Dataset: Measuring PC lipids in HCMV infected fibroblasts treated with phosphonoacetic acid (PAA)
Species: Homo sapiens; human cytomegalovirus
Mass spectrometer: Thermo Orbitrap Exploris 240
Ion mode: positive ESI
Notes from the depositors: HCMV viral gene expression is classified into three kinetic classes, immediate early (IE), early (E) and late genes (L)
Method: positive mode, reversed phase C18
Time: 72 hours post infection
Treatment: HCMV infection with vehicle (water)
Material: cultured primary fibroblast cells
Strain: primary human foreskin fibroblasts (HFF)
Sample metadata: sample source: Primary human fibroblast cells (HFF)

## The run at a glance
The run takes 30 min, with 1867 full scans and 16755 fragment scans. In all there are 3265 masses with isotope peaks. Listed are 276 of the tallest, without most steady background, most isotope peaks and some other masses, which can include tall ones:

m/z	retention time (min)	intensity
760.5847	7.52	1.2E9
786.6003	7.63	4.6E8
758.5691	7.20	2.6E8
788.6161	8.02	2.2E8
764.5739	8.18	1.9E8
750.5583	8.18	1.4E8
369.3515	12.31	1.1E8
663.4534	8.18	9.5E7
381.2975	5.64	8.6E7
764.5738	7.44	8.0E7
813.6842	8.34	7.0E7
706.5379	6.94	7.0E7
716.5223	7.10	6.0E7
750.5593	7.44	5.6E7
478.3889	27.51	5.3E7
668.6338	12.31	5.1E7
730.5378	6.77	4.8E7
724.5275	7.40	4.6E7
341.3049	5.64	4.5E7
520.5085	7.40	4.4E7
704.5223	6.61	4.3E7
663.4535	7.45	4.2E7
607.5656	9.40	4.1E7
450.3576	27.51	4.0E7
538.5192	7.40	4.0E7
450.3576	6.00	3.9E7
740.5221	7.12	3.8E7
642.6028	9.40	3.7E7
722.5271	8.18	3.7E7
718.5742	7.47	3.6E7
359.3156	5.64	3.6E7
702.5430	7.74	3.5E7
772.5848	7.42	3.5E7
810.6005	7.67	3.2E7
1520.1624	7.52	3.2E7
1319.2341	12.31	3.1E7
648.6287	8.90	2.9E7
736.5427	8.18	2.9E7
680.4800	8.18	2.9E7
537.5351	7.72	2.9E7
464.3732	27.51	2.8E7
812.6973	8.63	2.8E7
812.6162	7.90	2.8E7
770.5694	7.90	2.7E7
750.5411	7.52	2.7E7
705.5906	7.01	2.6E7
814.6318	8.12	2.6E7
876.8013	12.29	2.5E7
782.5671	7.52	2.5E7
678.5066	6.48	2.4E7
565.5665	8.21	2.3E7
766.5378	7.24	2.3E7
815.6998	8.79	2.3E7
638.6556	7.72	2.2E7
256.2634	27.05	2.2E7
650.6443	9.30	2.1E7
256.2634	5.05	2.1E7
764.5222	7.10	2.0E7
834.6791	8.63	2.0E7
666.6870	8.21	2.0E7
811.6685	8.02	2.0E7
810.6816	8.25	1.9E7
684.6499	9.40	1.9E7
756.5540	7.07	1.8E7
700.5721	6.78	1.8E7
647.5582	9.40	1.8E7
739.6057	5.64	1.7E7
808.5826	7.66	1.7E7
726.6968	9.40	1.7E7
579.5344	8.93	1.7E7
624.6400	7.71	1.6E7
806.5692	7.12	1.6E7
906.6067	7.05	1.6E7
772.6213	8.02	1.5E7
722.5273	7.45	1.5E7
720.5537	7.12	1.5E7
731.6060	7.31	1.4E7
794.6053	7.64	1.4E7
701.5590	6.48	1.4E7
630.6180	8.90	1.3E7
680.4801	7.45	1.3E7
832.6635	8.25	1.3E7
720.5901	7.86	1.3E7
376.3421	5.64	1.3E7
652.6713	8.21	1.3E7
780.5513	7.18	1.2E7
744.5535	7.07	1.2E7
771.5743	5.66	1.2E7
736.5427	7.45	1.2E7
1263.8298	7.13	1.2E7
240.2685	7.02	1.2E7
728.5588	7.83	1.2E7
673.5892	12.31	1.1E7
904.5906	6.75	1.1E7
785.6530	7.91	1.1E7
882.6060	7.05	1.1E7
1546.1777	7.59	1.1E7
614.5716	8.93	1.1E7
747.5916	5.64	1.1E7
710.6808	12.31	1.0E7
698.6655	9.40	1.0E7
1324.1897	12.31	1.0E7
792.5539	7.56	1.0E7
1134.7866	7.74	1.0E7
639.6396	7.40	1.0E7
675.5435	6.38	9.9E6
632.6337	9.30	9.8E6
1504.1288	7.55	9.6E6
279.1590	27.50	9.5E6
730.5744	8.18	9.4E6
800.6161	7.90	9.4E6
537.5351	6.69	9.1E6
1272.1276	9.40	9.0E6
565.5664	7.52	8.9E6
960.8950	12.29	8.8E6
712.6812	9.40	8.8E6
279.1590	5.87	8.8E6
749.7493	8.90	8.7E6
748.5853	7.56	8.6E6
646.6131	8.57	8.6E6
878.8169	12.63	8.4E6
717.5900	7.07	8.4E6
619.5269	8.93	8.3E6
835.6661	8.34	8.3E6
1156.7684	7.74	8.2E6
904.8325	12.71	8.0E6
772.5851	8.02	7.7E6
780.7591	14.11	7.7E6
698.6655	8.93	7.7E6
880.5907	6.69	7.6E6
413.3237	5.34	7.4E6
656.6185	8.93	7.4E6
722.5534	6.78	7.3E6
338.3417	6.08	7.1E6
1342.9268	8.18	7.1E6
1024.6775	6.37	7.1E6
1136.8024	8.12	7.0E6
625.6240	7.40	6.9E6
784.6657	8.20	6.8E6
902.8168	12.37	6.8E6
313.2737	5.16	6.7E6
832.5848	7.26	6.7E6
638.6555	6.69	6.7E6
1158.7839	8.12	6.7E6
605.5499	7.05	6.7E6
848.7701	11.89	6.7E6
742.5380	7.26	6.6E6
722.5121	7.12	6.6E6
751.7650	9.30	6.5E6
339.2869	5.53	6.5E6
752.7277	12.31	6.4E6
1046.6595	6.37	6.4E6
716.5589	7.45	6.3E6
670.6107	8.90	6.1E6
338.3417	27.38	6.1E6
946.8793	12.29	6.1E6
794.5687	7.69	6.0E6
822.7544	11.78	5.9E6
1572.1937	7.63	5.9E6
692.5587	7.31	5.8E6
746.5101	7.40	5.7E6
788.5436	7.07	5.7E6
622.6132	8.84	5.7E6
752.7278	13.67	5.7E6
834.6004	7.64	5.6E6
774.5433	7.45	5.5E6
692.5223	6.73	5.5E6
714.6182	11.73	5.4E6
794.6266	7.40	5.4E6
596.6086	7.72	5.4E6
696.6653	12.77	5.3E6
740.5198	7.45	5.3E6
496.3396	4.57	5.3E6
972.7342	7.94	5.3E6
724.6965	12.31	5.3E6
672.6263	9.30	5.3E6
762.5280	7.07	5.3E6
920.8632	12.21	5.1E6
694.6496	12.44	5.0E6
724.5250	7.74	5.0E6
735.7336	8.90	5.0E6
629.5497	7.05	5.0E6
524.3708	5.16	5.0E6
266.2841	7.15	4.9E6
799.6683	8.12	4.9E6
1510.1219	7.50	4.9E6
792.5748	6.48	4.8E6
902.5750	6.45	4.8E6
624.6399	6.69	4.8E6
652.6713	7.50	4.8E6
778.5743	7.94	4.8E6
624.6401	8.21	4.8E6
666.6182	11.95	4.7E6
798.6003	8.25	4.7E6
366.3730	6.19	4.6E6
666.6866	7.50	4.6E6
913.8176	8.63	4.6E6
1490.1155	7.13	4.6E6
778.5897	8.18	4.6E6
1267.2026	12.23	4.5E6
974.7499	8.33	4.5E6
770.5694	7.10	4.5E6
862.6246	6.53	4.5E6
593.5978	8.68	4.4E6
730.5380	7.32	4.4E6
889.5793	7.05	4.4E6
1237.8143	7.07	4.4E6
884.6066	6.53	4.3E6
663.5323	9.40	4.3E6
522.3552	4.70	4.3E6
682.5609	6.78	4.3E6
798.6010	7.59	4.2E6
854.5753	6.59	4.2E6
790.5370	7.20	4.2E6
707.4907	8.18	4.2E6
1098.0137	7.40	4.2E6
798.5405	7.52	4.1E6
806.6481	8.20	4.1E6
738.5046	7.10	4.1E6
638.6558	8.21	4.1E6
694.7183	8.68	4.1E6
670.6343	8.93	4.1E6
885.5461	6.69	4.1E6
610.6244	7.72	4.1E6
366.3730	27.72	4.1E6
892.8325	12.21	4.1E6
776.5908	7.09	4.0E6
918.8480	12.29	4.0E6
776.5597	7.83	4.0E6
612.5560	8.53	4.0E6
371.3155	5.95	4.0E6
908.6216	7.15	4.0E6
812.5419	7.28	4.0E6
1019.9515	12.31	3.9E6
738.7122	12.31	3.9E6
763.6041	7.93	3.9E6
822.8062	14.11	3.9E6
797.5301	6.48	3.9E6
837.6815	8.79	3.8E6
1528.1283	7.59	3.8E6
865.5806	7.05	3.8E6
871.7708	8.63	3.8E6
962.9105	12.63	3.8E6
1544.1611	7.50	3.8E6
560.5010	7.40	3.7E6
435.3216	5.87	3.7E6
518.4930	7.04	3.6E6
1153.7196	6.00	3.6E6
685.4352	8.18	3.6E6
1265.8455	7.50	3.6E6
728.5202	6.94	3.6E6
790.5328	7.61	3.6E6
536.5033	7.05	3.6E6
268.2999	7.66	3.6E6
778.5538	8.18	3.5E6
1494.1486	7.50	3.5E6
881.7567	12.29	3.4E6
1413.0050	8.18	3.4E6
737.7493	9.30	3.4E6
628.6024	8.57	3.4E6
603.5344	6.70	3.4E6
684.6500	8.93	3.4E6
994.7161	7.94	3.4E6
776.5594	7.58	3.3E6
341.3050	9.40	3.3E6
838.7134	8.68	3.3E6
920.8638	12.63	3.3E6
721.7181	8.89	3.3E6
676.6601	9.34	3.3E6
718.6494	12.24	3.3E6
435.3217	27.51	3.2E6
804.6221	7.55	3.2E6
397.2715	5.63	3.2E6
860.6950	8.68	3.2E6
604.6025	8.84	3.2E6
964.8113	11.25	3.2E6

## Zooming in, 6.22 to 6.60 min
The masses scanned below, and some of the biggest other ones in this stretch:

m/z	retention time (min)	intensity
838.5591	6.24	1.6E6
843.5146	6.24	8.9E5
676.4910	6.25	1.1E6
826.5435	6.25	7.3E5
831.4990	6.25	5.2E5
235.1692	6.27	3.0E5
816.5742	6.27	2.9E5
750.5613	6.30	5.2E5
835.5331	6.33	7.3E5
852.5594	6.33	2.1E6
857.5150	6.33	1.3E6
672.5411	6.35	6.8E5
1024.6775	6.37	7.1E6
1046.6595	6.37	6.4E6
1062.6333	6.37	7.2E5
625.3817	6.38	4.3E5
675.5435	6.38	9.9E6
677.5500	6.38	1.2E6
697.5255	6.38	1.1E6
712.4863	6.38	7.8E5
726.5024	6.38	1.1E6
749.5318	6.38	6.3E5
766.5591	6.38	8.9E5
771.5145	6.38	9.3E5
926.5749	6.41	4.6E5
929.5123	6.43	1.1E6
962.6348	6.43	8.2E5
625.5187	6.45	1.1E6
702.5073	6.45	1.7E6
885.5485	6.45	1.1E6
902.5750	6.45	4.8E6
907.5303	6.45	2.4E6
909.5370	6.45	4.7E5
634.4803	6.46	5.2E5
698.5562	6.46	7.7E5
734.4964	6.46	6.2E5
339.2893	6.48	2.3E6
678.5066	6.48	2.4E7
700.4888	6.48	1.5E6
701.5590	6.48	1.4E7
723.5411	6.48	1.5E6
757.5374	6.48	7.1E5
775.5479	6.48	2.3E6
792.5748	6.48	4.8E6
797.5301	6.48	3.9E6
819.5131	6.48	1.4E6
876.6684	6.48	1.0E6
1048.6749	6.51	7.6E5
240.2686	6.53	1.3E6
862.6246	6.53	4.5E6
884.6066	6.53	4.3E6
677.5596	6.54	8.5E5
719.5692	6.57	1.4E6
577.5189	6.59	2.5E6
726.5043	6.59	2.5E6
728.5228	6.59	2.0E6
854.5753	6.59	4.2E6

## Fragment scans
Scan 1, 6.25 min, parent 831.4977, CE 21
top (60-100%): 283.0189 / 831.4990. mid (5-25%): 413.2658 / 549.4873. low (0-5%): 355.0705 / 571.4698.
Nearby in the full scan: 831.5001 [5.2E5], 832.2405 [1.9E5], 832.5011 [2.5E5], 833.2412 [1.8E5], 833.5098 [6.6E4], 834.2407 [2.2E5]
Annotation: Ion C41H77NaO13P+, likely [M+Na]+ of C41H77O13P; structure open. Confidence 0.97. Class: Glycerophospholipids.
Peak formulas, by exact mass:
- 831.4990: precursor
- 571.4698: C35H64NaO4+
- 549.4873: C35H65O4+
- 283.0189: C6H13NaO9P+

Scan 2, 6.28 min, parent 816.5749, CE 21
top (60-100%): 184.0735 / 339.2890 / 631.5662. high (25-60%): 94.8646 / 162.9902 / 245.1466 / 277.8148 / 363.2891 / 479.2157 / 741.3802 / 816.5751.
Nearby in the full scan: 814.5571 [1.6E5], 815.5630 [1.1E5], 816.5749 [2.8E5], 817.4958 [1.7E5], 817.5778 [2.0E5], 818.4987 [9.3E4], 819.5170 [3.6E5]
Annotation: Level 3: PS 38:2 | C44H82NO10P | [M+H]+.
Peak formulas, by exact mass:
- 816.5751: precursor
- 631.5662: C41H75O4+
- 363.2891: C23H39O3+
- 339.2890: C21H39O3+

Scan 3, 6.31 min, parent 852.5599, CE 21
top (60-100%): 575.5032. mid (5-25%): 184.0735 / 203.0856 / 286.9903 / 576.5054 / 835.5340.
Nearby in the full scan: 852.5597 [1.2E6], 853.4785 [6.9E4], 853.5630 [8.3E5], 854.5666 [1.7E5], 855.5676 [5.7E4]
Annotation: [M+NH4]+ of PI 34:2, C43H79O13P (rule-based lipid annotation).
Peak formulas, by exact mass:
- 835.5340: C43H80O13P+ loss of NH3
- 575.5032: C37H67O4+
- 286.9903: C9H5NO10+•
- 203.0856: C16H11+

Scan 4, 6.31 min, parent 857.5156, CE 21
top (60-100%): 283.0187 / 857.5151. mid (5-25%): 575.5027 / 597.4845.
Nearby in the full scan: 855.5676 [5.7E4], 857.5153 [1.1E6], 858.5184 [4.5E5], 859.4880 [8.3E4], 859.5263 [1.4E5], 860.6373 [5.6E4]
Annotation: Elutes with scan 3, and the two masses fit one molecule, C43H79O13P, as [M+NH4]+ there and [M+Na]+ here. That would make the ion C43H79NaO13P+.
Peak formulas, by exact mass:
- 857.5151: precursor
- 575.5027: C37H67O4+
- 283.0187: C6H13NaO9P+

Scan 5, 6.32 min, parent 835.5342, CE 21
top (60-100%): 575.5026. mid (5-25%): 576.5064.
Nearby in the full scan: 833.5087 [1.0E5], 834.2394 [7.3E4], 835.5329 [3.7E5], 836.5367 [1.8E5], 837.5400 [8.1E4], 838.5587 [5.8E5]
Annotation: Comes out with scan 3, and together they fit one molecule, C43H79O13P, as [M+NH4]+ there and [M+H]+ here. So this ion is probably C43H80O13P+.
Peak formulas, by exact mass:
- 575.5026: C37H67O4+

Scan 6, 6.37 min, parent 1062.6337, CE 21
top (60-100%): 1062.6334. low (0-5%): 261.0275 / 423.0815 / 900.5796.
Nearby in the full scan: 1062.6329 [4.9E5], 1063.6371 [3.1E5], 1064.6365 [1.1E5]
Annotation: Tentatively iGb3Cer d18:1/16:0, CCCCCCCCCCCCCC=CC(O)C(COC1OC(CO)C(OC2OC(CO)C(O)C(OC3OC(CO)C(O)C(O)C3O)C2O)C(O)C1O)NC(=O)CCCCCCCCCCCCCCC or a related isomer (C52H97NO18, [M+K]+). Confidence 0.52. Class: Sphingolipids. This ion alone may not settle the call.
Peak formulas, by exact mass:
- 1062.6334: precursor
- 900.5796: C46H87KNO13+
- 261.0275: C12H7NO6+•

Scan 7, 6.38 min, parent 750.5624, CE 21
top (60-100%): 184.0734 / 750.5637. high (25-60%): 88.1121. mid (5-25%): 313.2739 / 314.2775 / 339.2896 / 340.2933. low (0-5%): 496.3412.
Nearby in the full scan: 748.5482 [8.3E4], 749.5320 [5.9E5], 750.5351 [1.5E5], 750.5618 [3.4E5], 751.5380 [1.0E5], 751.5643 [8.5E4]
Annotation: Ion C40H81NO9P+, likely [M+H]+ of C40H80NO9P; structure open. Confidence 0.72. Class: Glycerophospholipids. This scan alone may not settle the call.
Peak formulas, by exact mass:
- 750.5637: precursor
- 339.2896: C21H39O3+
- 313.2739: C19H37O3+
- 184.0734: C5H15NO4P+
- 88.1121: C5H14N+

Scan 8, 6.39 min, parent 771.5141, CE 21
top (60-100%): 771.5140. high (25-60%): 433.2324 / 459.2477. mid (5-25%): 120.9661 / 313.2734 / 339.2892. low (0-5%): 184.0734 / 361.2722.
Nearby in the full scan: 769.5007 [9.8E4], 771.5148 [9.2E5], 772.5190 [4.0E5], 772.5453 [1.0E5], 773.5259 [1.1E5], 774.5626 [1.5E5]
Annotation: Ion formula probably C40H77NaO10P+.
Peak formulas, by exact mass:
- 771.5140: precursor
- 459.2477: C21H41NaO7P+
- 433.2324: C19H39NaO7P+
- 361.2722: C21H38NaO3+
- 339.2892: C21H39O3+
- 313.2734: C19H37O3+

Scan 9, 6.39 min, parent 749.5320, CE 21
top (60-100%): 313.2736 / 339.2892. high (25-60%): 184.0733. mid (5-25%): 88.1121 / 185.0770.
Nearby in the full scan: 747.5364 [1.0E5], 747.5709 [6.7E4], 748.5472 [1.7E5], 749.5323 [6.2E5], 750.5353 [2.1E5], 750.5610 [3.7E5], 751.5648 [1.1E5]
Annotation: Elutes with scan 8, and together they fit one molecule, C40H77O10P, as [M+Na]+ there and [M+H]+ here. Going by this scan only: Not annotated.

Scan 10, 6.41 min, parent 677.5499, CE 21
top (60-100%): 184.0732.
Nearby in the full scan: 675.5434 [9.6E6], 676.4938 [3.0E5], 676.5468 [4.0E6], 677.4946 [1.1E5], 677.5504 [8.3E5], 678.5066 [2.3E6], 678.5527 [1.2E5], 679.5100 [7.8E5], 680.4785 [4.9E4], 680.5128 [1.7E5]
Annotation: A weak lead: SM 32:1;O2, C37H75N2O6P, [M+H]+. What was isolated is the M+2 isotope of that ion. Confidence 0.66.

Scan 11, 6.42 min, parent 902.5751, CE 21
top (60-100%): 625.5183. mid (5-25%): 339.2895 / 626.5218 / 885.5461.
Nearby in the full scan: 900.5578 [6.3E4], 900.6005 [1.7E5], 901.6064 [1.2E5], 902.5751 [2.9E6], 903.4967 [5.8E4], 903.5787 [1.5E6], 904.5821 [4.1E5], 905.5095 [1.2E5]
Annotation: Level 3: PI 38:5 | C47H81O13P | [M+NH4]+. Only the total of carbons and double bonds is known.
Peak formulas, by exact mass:
- 885.5461: C47H82O13P+ loss of NH3
- 339.2895: C21H39O3+

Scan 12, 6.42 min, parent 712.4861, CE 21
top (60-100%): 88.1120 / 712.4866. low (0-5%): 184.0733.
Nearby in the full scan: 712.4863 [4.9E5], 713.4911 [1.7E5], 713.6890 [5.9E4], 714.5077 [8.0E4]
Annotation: A weak lead: PC 29:1, C37H72NO8P, [M+Na]+. This ion alone may not settle the call. Confidence 0.64.
Peak formulas, by exact mass:
- 712.4866: precursor
- 88.1120: C5H14N+

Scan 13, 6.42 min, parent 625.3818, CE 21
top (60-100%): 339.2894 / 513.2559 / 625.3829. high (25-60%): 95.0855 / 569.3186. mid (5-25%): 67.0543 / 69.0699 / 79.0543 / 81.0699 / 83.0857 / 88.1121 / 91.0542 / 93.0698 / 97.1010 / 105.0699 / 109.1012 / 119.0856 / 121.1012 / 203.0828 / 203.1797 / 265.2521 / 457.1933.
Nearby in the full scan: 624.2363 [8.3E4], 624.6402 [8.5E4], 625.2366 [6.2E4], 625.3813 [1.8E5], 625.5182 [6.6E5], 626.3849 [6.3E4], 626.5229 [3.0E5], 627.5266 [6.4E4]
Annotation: Neutral losses: C4H8 to 569.3186. Tentative formulas, best first: C29H58N2O10P+, score 0.09. The spectrum may be mixed.

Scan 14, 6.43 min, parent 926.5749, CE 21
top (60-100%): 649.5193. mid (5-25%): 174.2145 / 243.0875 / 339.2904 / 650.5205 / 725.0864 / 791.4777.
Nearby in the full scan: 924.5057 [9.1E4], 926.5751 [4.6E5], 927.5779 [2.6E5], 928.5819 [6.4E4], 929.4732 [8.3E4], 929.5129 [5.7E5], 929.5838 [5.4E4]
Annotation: [M+NH4]+ of PI 40:7, C49H81O13P (rule-based lipid annotation).
Peak formulas, by exact mass:
- 649.5193: C43H69O4+

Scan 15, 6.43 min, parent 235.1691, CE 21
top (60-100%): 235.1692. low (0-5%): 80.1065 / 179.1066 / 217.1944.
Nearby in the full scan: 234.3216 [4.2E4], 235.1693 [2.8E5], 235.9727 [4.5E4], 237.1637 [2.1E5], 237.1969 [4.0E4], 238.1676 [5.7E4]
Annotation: Ion C15H23O2+, likely [M+H]+ of C15H22O2; structure open. Confidence 0.71.
Peak formulas, by exact mass:
- 235.1692: precursor
- 179.1066: C11H15O2+ loss of C4H8

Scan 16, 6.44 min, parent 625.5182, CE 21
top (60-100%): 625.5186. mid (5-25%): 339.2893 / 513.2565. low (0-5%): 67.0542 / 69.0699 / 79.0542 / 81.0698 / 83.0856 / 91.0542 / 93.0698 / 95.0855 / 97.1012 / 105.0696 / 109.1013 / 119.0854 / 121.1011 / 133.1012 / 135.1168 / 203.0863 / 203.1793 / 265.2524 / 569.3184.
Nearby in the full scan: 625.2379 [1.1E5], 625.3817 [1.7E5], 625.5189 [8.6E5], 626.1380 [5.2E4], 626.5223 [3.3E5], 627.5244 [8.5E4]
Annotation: Elutes with scan 11, whose fragments include this mass, so it may be a piece broken off in the ion source. Without that clue: Ion C41H69O4+, likely [M+H-H2O]+ of C41H70O5; structure open. Confidence 0.73.
Peak formulas, by exact mass:
- 625.5186: precursor
- 339.2893: C21H39O3+
- 265.2524: C18H33O+
- 203.1793: C15H23+
- 203.0863: C16H11+
- 135.1168: C10H15+
- 133.1012: C10H13+
- 121.1011: C9H13+
- 119.0854: C9H11+
- 109.1013: C8H13+
- 105.0696: C8H9+
- 97.1012: C7H13+
- 95.0855: C7H11+
- 93.0698: C7H9+
- 91.0542: C7H7+
- 83.0856: C6H11+
- 81.0698: C6H9+
- 79.0542: C6H7+
- 69.0699: C5H9+
- 67.0542: C5H7+

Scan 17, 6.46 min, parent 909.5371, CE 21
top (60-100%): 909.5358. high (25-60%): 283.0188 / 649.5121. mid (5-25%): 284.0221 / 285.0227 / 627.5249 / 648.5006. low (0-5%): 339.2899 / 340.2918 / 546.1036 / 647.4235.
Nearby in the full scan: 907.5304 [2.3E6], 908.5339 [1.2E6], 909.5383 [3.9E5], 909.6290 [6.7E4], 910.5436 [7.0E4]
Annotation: A weak lead: PI 38:5, C47H81O13P, [M+Na]+. What was isolated is the M+2 isotope of that ion. Confidence 0.69.

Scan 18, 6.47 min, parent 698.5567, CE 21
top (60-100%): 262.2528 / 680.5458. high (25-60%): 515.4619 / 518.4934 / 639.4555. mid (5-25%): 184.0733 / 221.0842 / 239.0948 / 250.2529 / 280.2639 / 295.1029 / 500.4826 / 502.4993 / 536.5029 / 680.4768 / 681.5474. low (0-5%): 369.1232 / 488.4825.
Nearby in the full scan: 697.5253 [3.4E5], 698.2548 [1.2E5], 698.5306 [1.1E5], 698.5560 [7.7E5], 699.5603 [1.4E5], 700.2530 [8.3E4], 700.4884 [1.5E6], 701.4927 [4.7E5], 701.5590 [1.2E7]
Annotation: Ion C40H76NO8+, likely [M+H]+ of C40H75NO8; structure open. Confidence 0.94. Class: Sphingolipids.
Peak formulas, by exact mass:
- 680.5458: C40H74NO7+ loss of H2O
- 536.5029: C34H66NO3+
- 518.4934: C34H64NO2+
- 502.4993: C34H64NO+
- 500.4826: C34H62NO+
- 488.4825: C33H62NO+
- 280.2639: C18H34NO+
- 262.2528: C18H32N+
- 250.2529: C17H32N+

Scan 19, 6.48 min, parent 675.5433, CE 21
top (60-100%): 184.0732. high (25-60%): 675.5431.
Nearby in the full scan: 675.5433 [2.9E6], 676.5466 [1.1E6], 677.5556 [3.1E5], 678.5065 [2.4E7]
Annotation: Ion C37H76N2O6P+, likely [M+H]+ of C37H75N2O6P; structure open. This scan alone may not settle the call. Confidence 0.89.
Peak formulas, by exact mass:
- 675.5431: precursor
- 184.0732: C5H15NO4P+

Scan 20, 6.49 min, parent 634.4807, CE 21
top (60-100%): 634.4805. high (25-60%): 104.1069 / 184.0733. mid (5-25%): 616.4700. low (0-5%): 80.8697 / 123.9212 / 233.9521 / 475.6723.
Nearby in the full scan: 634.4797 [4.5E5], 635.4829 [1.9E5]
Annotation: Ion C34H69NO7P+, likely [M+H]+ of C34H68NO7P; structure open. Confidence 1.00.
Peak formulas, by exact mass:
- 634.4805: precursor
- 616.4700: C34H67NO6P+ loss of H2O
- 184.0733: C5H15NO4P+
- 104.1069: C5H14NO+

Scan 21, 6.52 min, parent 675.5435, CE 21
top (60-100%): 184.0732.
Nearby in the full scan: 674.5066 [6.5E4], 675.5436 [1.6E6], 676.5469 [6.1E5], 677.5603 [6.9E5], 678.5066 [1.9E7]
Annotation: Ion C37H76N2O6P+, likely [M+H]+ of C37H75N2O6P; structure open. Confidence 0.95.
Peak formulas, by exact mass:
- 184.0732: C5H15NO4P+

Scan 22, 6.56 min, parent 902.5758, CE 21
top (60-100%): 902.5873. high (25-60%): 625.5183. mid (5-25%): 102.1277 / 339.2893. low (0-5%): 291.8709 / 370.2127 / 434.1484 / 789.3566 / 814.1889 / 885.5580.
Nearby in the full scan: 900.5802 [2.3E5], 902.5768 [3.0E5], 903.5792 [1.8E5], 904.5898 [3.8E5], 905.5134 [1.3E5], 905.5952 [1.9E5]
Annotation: Ion formula probably C47H85NO13P+. Confidence 0.90. Class: Glycerophospholipids. This ion alone may not settle the call.
Peak formulas, by exact mass:
- 434.1484: C22H27O7P+•
- 370.2127: C23H30O4+•
- 339.2893: C21H39O3+

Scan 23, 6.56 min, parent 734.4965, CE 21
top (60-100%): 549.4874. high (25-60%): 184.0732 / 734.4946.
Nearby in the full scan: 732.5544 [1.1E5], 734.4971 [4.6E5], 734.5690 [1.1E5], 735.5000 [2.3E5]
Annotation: Fragments are those of a phosphatidylserine. Mass fits PS 32:1, C38H72NO10P, as [M+H]+. Only the total of carbons and double bonds is known.
Peak formulas, by exact mass:
- 734.4946: precursor
- 549.4874: C35H65O4+

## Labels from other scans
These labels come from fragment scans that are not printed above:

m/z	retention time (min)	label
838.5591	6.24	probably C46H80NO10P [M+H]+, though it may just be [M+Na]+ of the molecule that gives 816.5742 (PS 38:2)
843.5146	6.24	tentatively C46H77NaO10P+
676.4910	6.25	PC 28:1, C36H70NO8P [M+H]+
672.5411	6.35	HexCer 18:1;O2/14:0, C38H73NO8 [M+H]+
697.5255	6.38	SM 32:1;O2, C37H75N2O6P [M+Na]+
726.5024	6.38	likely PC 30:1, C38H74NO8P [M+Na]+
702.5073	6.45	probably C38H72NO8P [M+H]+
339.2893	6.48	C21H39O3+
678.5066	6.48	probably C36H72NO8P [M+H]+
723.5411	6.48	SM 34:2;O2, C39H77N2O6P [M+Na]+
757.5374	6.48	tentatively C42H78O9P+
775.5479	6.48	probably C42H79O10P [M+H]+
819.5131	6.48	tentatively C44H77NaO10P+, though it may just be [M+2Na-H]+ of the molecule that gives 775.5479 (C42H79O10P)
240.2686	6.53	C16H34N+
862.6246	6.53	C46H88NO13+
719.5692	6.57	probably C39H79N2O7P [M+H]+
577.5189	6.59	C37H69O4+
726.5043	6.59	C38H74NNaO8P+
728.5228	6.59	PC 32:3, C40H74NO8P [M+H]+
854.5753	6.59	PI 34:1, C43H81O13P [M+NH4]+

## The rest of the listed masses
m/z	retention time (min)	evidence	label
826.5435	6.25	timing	probably [M+NH4]+ of the molecule that gives 831.4990 (C41H77O13P)
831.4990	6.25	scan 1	probably C41H77O13P [M+Na]+
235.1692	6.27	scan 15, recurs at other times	probably C15H22O2 [M+H]+ (perhaps background, or a peak's tail)
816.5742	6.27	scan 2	PS 38:2, C44H82NO10P [M+H]+
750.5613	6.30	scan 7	probably C40H80NO9P [M+H]+
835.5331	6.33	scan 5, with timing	probably [M+H]+ of the molecule that gives 852.5594 (PI 34:2)
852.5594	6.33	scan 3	PI 34:2, C43H79O13P [M+NH4]+
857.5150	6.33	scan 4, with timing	probably [M+Na]+ of the molecule that gives 852.5594 (PI 34:2)
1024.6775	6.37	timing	probably [M+H]+ of the molecule that gives 1062.6333 (tentatively iGb3Cer d18:1/16:0 or an isomer)
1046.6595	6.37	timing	probably [M+Na]+ of the molecule that gives 1062.6333 (tentatively iGb3Cer d18:1/16:0 or an isomer)
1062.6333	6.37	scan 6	tentatively iGb3Cer d18:1/16:0 or an isomer, C52H97NO18 [M+K]+
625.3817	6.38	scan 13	no label
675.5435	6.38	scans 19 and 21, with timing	probably [M+H]+ of the molecule that gives 697.5255 (SM 32:1;O2)
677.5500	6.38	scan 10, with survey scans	probably an isotope peak of 675.5435
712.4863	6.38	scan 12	tentatively PC 29:1, C37H72NO8P [M+Na]+
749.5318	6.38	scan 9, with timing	probably [M+H]+ of the molecule that gives 771.5145 (tentatively C40H77O10P)
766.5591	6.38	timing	probably [M+NH4]+ of the molecule that gives 771.5145 (tentatively C40H77O10P)
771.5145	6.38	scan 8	tentatively C40H77NaO10P+, which with 749.5318 and 766.5591 fits [M+Na]+ of C40H77O10P
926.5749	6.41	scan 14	PI 40:7, C49H81O13P [M+NH4]+
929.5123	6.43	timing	probably [M+2Na-H]+ of the molecule that gives 902.5750 (PI 38:5)
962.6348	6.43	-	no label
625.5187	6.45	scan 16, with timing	C41H69O4+, probably an in-source fragment of the molecule that gives 902.5750 (PI 38:5)
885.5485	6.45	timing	probably [M+H]+ of the molecule that gives 902.5750 (PI 38:5)
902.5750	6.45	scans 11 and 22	PI 38:5, C47H81O13P [M+NH4]+
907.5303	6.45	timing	probably [M+Na]+ of the molecule that gives 902.5750 (PI 38:5)
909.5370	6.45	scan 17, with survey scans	probably an isotope peak of 907.5303
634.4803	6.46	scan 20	probably C34H68NO7P [M+H]+
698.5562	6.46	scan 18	probably C40H75NO8 [M+H]+
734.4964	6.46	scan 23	PS 32:1, C38H72NO10P [M+H]+
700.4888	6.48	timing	probably [M+Na]+ of the molecule that gives 678.5066 (C36H72NO8P)
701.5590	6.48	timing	probably [M+H]+ of the molecule that gives 723.5411 (SM 34:2;O2)
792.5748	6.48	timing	probably [M+NH4]+ of the molecule that gives 775.5479 (C42H79O10P)
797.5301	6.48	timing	probably [M+Na]+ of the molecule that gives 775.5479 (C42H79O10P)
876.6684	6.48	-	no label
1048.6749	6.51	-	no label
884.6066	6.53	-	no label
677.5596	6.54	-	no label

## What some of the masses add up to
- At 6.25 min, 2 masses probably come from one molecule, C41H77O13P: 831.4990 [M+Na]+ and 826.5435 [M+NH4]+.
- At 6.33 min, 3 masses probably come from one molecule, PI 34:2 (C43H79O13P): 852.5594 [M+NH4]+, 835.5331 [M+H]+ and 857.5150 [M+Na]+.
- At 6.37 min, 3 masses probably come from one molecule, tentatively iGb3Cer d18:1/16:0 or an isomer (C52H97NO18): 1062.6333 [M+K]+, 1024.6775 [M+H]+ and 1046.6595 [M+Na]+.
- At 6.38 min, 2 masses probably come from one molecule, SM 32:1;O2 (C37H75N2O6P): 697.5255 [M+Na]+ and 675.5435 [M+H]+.
- At 6.38 min, 3 masses probably come from one molecule, C40H77O10P: 771.5145 [M+Na]+, 749.5318 [M+H]+ and 766.5591 [M+NH4]+.
- At 6.45 min, 5 masses probably come from one molecule, PI 38:5 (C47H81O13P): 902.5750 [M+NH4]+, 885.5485 [M+H]+, 907.5303 [M+Na]+, 929.5123 [M+2Na-H]+ and 625.5187 fragment.
- At 6.48 min, 2 masses probably come from one molecule, SM 34:2;O2 (C39H77N2O6P): 723.5411 [M+Na]+ and 701.5590 [M+H]+.
- At 6.48 min, 2 masses probably come from one molecule, C36H72NO8P: 678.5066 [M+H]+ and 700.4888 [M+Na]+.
- At 6.48 min, 3 masses probably come from one molecule, C42H79O10P: 775.5479 [M+H]+, 797.5301 [M+Na]+ and 792.5748 [M+NH4]+.